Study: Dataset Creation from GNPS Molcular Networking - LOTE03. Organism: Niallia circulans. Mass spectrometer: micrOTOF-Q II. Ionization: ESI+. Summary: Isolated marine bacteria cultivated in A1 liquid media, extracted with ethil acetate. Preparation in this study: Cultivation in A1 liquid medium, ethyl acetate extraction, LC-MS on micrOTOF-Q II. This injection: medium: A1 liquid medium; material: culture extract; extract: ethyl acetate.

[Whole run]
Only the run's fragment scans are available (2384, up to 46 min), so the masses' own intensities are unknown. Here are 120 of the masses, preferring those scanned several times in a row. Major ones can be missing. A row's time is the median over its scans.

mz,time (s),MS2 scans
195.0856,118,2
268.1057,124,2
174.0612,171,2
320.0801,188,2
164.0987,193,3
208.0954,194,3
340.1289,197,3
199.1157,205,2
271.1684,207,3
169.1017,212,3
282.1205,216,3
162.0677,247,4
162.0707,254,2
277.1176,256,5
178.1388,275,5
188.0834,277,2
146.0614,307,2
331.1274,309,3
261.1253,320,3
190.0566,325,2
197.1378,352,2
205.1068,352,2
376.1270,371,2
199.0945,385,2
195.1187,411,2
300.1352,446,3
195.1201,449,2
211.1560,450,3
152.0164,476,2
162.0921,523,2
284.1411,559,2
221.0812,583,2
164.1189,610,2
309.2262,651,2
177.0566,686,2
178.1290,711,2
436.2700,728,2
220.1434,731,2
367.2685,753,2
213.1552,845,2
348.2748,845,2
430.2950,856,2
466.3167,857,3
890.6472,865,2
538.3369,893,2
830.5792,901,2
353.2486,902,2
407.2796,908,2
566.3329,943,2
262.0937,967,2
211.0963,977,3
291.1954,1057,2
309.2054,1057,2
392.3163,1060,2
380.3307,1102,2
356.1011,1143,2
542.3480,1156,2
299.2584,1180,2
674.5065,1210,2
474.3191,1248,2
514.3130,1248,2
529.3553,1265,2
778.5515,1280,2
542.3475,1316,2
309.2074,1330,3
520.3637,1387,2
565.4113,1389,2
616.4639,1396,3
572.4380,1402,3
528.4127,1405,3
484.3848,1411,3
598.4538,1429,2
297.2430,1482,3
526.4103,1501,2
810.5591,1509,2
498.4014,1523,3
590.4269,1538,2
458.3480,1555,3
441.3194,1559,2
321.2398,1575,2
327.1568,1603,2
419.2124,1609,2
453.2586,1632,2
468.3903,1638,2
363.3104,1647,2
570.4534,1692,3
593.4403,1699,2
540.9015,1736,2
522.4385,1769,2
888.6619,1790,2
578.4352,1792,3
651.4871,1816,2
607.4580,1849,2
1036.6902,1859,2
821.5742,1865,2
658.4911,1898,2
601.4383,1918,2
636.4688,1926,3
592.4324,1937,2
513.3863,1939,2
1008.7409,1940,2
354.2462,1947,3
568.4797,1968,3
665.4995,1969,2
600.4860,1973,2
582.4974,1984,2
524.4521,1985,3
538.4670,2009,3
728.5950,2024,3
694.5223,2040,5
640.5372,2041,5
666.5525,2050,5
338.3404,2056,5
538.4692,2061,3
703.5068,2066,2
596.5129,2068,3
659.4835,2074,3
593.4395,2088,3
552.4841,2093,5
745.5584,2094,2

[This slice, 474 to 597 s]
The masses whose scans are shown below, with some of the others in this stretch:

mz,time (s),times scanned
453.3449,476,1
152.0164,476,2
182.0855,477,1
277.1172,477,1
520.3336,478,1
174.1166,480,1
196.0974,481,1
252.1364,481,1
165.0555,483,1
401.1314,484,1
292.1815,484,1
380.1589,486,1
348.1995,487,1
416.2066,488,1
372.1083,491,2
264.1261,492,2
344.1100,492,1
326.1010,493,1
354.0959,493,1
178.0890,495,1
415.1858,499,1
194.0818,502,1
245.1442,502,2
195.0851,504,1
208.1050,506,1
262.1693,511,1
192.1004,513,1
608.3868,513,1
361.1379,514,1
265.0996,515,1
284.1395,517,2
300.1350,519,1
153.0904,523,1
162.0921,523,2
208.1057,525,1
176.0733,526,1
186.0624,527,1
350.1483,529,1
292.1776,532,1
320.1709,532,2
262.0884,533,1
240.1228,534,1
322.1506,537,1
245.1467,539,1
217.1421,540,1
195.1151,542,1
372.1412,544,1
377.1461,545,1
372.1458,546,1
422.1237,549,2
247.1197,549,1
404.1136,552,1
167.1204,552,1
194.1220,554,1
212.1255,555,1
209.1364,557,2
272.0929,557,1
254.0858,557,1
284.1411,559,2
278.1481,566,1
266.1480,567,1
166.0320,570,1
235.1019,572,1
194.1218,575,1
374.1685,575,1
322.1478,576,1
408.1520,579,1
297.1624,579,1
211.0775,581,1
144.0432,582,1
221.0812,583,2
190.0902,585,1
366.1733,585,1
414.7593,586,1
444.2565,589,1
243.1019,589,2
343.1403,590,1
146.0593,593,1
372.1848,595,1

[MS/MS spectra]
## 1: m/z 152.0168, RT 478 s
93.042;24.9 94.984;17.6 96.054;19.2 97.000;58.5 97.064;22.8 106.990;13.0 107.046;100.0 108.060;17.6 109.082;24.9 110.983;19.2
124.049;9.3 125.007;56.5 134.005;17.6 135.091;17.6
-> Ion formula probably C7H6NOS+. Some main peaks are unassigned, so the spectrum may be mixed.

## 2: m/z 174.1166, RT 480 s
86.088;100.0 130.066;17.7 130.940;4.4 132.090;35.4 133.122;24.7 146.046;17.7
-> Small ions: 130.066 C9H8N+.

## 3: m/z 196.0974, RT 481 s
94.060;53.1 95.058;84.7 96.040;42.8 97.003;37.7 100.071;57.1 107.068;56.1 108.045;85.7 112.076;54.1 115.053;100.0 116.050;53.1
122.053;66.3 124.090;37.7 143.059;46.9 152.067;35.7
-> Ion formula probably C10H14NO3+. Some main peaks are unassigned, so the spectrum may be mixed.

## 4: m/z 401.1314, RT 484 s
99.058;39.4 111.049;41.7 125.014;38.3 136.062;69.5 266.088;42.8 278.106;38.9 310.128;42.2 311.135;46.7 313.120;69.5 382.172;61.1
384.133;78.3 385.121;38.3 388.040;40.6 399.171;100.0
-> No annotation.

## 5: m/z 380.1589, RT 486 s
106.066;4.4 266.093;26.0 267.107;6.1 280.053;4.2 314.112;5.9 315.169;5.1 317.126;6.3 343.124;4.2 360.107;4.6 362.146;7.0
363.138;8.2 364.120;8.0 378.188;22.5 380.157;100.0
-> Small ions: 106.066 C7H8N+.

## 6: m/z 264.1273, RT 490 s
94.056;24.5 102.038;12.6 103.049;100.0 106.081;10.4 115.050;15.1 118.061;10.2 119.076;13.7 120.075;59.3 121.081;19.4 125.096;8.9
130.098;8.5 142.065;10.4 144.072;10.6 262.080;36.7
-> Small ions: 142.065 C10H8N+.

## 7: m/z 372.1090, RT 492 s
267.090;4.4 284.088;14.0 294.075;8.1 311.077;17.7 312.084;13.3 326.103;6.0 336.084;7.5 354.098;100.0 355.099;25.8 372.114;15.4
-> C19H18NO7+; most likely C19H17NO7 as [M+H]+. No structure assigned.
Peaks:
- 294.075 C17H12NO4+ (C2H6O3 lost)
- 311.077 C17H13NO5+•
- 326.103 C18H16NO5+ (CH2O2 lost)
- 354.098 C19H16NO6+ (H2O lost)

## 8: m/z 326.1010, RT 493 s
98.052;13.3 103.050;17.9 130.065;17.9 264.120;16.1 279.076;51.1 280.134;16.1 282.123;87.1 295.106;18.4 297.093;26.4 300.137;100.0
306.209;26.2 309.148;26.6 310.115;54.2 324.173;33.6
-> Small ions: 130.065 C9H8N+, 103.050 C3H7N2O2+.

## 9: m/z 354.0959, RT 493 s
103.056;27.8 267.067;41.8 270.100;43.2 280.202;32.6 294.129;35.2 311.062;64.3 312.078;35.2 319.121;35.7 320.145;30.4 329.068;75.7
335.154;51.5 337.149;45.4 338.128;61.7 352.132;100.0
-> Not annotated.

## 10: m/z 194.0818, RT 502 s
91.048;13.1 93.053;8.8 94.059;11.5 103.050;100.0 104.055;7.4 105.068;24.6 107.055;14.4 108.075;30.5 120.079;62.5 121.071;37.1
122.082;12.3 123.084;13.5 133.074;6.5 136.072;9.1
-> Ion formula C10H12NO3+; adduct and structure open. Some main peaks are unassigned, so the spectrum may be mixed.

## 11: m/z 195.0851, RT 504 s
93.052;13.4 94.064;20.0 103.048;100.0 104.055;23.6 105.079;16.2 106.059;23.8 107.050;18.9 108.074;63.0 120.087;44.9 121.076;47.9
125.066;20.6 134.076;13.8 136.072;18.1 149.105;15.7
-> Ion formula probably C10H12NO3+. What was isolated is the M+1 isotope of that ion.

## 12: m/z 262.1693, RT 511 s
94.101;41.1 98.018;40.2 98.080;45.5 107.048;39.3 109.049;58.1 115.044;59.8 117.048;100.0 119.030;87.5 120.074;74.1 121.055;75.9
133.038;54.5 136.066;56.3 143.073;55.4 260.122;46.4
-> No confident match or formula.

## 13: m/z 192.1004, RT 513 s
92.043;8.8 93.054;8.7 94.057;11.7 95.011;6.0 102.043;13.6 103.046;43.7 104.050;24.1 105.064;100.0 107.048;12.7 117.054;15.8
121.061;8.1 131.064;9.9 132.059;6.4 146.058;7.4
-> Small ions: 117.054 C5H9O3+.

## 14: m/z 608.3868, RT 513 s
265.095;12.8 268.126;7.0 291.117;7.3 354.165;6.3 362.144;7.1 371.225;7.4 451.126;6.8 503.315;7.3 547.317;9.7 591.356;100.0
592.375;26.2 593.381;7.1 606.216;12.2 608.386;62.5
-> Candidate ion formulas, none certain: C32H54N3O8+, score 0.18.

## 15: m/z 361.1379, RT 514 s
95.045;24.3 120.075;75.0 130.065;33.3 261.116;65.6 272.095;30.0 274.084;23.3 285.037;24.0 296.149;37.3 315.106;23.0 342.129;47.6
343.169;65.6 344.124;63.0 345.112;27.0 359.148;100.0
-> Small ions: 130.065 C9H8N+.

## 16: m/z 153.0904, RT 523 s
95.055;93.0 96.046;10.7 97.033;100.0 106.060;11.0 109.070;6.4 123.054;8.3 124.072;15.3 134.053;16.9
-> Ion formula probably C9H13O2+. A better scan would help confirm this. Some main peaks are unassigned, so the spectrum may be mixed.

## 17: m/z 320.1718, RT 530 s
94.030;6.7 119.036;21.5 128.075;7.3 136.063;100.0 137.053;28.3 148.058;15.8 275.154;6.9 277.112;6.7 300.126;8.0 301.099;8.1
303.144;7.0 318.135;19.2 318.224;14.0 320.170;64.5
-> Ion formula probably C15H22N5O3+.
Chance of each structure for C15H21N5O3 [M+H]+:
- CC(C)=CCNc1ncnc2c1ncn2C1CC(O)C(CO)O1: 0.15
- 5  -Deoxy-deoxyzeatin riboside, CC(C)=CCNc1ncnc2c1ncn2C1OC(C)C(O)C1O: 0.04
- other: 0.81
Peaks:
- 94.030 C5H4NO+
- 119.036 C5H3N4+
- 136.063 C5H6N5+ (C10H16O3 lost)
- 303.144 C15H19N4O3+ (NH3 lost)
- 320.170 C15H22N5O3+ (precursor)

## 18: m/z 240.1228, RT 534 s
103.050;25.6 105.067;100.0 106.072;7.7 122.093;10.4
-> Ion formula probably C12H18NO4+. Some main peaks are unassigned, so the spectrum may be mixed.

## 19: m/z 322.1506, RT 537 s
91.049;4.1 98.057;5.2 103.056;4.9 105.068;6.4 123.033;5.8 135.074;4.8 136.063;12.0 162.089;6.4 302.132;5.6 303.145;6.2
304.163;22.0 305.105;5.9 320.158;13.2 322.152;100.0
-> No annotation.

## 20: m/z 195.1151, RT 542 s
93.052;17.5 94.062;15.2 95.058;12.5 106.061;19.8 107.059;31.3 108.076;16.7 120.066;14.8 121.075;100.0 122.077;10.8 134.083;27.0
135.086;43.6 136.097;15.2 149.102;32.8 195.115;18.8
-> Unassigned.

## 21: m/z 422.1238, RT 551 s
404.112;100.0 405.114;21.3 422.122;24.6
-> Losses from the precursor: H2O to 404.112. Candidate ion formulas, none certain: C18H25NNaO7S+, score 0.48; C15H24N3O9S+, score 0.18.

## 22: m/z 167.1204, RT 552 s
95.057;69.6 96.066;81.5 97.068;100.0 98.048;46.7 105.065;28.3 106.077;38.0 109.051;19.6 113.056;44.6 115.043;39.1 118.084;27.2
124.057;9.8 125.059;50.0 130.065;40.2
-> Not annotated.

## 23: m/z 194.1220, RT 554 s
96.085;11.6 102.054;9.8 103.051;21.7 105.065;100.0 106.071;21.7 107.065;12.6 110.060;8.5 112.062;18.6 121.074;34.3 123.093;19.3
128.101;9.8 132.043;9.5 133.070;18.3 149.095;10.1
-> Unassigned.

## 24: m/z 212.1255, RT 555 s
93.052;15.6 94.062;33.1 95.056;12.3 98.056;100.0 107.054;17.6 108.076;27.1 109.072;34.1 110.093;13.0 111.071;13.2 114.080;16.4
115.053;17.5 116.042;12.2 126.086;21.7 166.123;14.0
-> Unassigned.

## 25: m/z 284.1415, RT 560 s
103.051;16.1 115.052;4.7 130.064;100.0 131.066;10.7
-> Ion formula C16H18N3O2+; adduct and structure open. A better scan would help confirm this. Some main peaks are unassigned, so the spectrum may be mixed.

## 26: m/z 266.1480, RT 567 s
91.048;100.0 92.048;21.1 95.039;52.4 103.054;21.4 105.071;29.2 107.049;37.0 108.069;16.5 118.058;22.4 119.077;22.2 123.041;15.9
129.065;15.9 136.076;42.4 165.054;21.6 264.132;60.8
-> No confident match or formula.

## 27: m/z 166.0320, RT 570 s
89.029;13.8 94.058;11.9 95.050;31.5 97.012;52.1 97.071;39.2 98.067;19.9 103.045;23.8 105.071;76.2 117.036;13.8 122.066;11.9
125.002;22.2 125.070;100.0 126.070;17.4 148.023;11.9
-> Not annotated.

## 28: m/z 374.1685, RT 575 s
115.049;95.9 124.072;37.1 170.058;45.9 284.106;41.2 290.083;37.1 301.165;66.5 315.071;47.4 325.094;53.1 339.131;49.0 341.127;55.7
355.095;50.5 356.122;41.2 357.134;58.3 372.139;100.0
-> Losses from the precursor: H2O + NH3 to 339.131.

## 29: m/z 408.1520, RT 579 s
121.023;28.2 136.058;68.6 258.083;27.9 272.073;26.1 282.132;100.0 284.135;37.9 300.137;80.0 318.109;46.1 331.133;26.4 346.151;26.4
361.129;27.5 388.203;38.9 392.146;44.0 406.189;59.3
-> No confident match or formula.

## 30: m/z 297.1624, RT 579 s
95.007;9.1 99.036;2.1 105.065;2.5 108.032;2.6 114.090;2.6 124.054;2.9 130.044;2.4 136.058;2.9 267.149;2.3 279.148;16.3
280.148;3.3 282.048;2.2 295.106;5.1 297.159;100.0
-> Small ions: 105.065 C3H9N2O2+.

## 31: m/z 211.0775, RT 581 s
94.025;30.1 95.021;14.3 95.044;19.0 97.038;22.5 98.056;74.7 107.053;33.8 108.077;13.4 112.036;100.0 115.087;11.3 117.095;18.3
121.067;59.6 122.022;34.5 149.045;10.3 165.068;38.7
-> No confident match or formula.

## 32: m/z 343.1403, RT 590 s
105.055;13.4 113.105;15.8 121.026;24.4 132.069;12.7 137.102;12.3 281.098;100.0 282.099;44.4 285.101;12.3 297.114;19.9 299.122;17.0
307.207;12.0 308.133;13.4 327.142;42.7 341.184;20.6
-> Small ions: 105.055 C4H9O3+.

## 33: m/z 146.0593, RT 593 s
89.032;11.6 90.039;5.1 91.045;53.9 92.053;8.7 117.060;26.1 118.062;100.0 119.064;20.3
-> Ion formula probably C9H8NO+. A better scan would help confirm this. Some main peaks are unassigned, so the spectrum may be mixed.

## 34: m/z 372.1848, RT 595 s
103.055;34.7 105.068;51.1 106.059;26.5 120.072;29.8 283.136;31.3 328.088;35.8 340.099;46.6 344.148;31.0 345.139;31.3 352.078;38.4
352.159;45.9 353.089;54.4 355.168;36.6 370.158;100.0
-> Small ions: 103.055 C8H7+.

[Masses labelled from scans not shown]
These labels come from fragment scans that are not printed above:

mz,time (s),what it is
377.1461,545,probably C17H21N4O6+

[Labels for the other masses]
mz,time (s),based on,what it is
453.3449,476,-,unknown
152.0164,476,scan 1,tentatively C7H6NOS+ (the spectrum may be mixed)
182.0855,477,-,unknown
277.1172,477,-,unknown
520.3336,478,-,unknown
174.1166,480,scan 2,unknown
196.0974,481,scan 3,tentatively C10H14NO3+ (the spectrum may be mixed)
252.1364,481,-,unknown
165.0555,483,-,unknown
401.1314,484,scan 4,unknown
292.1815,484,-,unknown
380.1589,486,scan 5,unknown
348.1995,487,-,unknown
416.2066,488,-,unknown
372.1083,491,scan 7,probably C19H17NO7 [M+H]+
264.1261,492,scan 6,unknown
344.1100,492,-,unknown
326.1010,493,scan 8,unknown
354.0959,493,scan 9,unknown
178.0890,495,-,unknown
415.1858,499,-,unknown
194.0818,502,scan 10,probably C10H12NO3+ (the spectrum may be mixed)
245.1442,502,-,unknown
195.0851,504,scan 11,perhaps an isotope peak of C10H12NO3+
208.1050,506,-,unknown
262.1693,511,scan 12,unknown
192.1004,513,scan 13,unknown
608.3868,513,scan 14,unknown
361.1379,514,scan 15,unknown
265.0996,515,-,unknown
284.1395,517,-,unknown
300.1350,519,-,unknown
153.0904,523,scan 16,tentatively C9H13O2+ (the spectrum may be mixed)
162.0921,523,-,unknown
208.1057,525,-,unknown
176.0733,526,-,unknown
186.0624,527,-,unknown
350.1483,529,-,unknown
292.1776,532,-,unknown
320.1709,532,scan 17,tentatively C15H22N5O3+
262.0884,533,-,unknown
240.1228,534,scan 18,tentatively C12H18NO4+ (the spectrum may be mixed)
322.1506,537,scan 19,unknown
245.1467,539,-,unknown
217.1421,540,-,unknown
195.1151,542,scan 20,unknown
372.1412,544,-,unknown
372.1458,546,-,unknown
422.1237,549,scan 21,unknown
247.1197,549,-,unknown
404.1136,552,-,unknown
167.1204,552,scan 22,unknown
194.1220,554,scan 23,unknown
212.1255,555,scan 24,unknown
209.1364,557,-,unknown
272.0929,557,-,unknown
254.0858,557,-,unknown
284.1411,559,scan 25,probably C16H18N3O2+ (the spectrum may be mixed)
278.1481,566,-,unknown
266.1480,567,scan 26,unknown
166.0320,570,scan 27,unknown
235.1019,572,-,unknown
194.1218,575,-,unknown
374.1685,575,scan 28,unknown
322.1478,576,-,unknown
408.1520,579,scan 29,unknown
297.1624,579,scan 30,unknown
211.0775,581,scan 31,unknown
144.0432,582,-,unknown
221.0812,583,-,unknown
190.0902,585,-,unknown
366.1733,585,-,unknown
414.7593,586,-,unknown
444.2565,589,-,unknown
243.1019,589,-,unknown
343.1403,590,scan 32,unknown
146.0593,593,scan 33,tentatively C9H8NO+ (the spectrum may be mixed)
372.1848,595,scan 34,unknown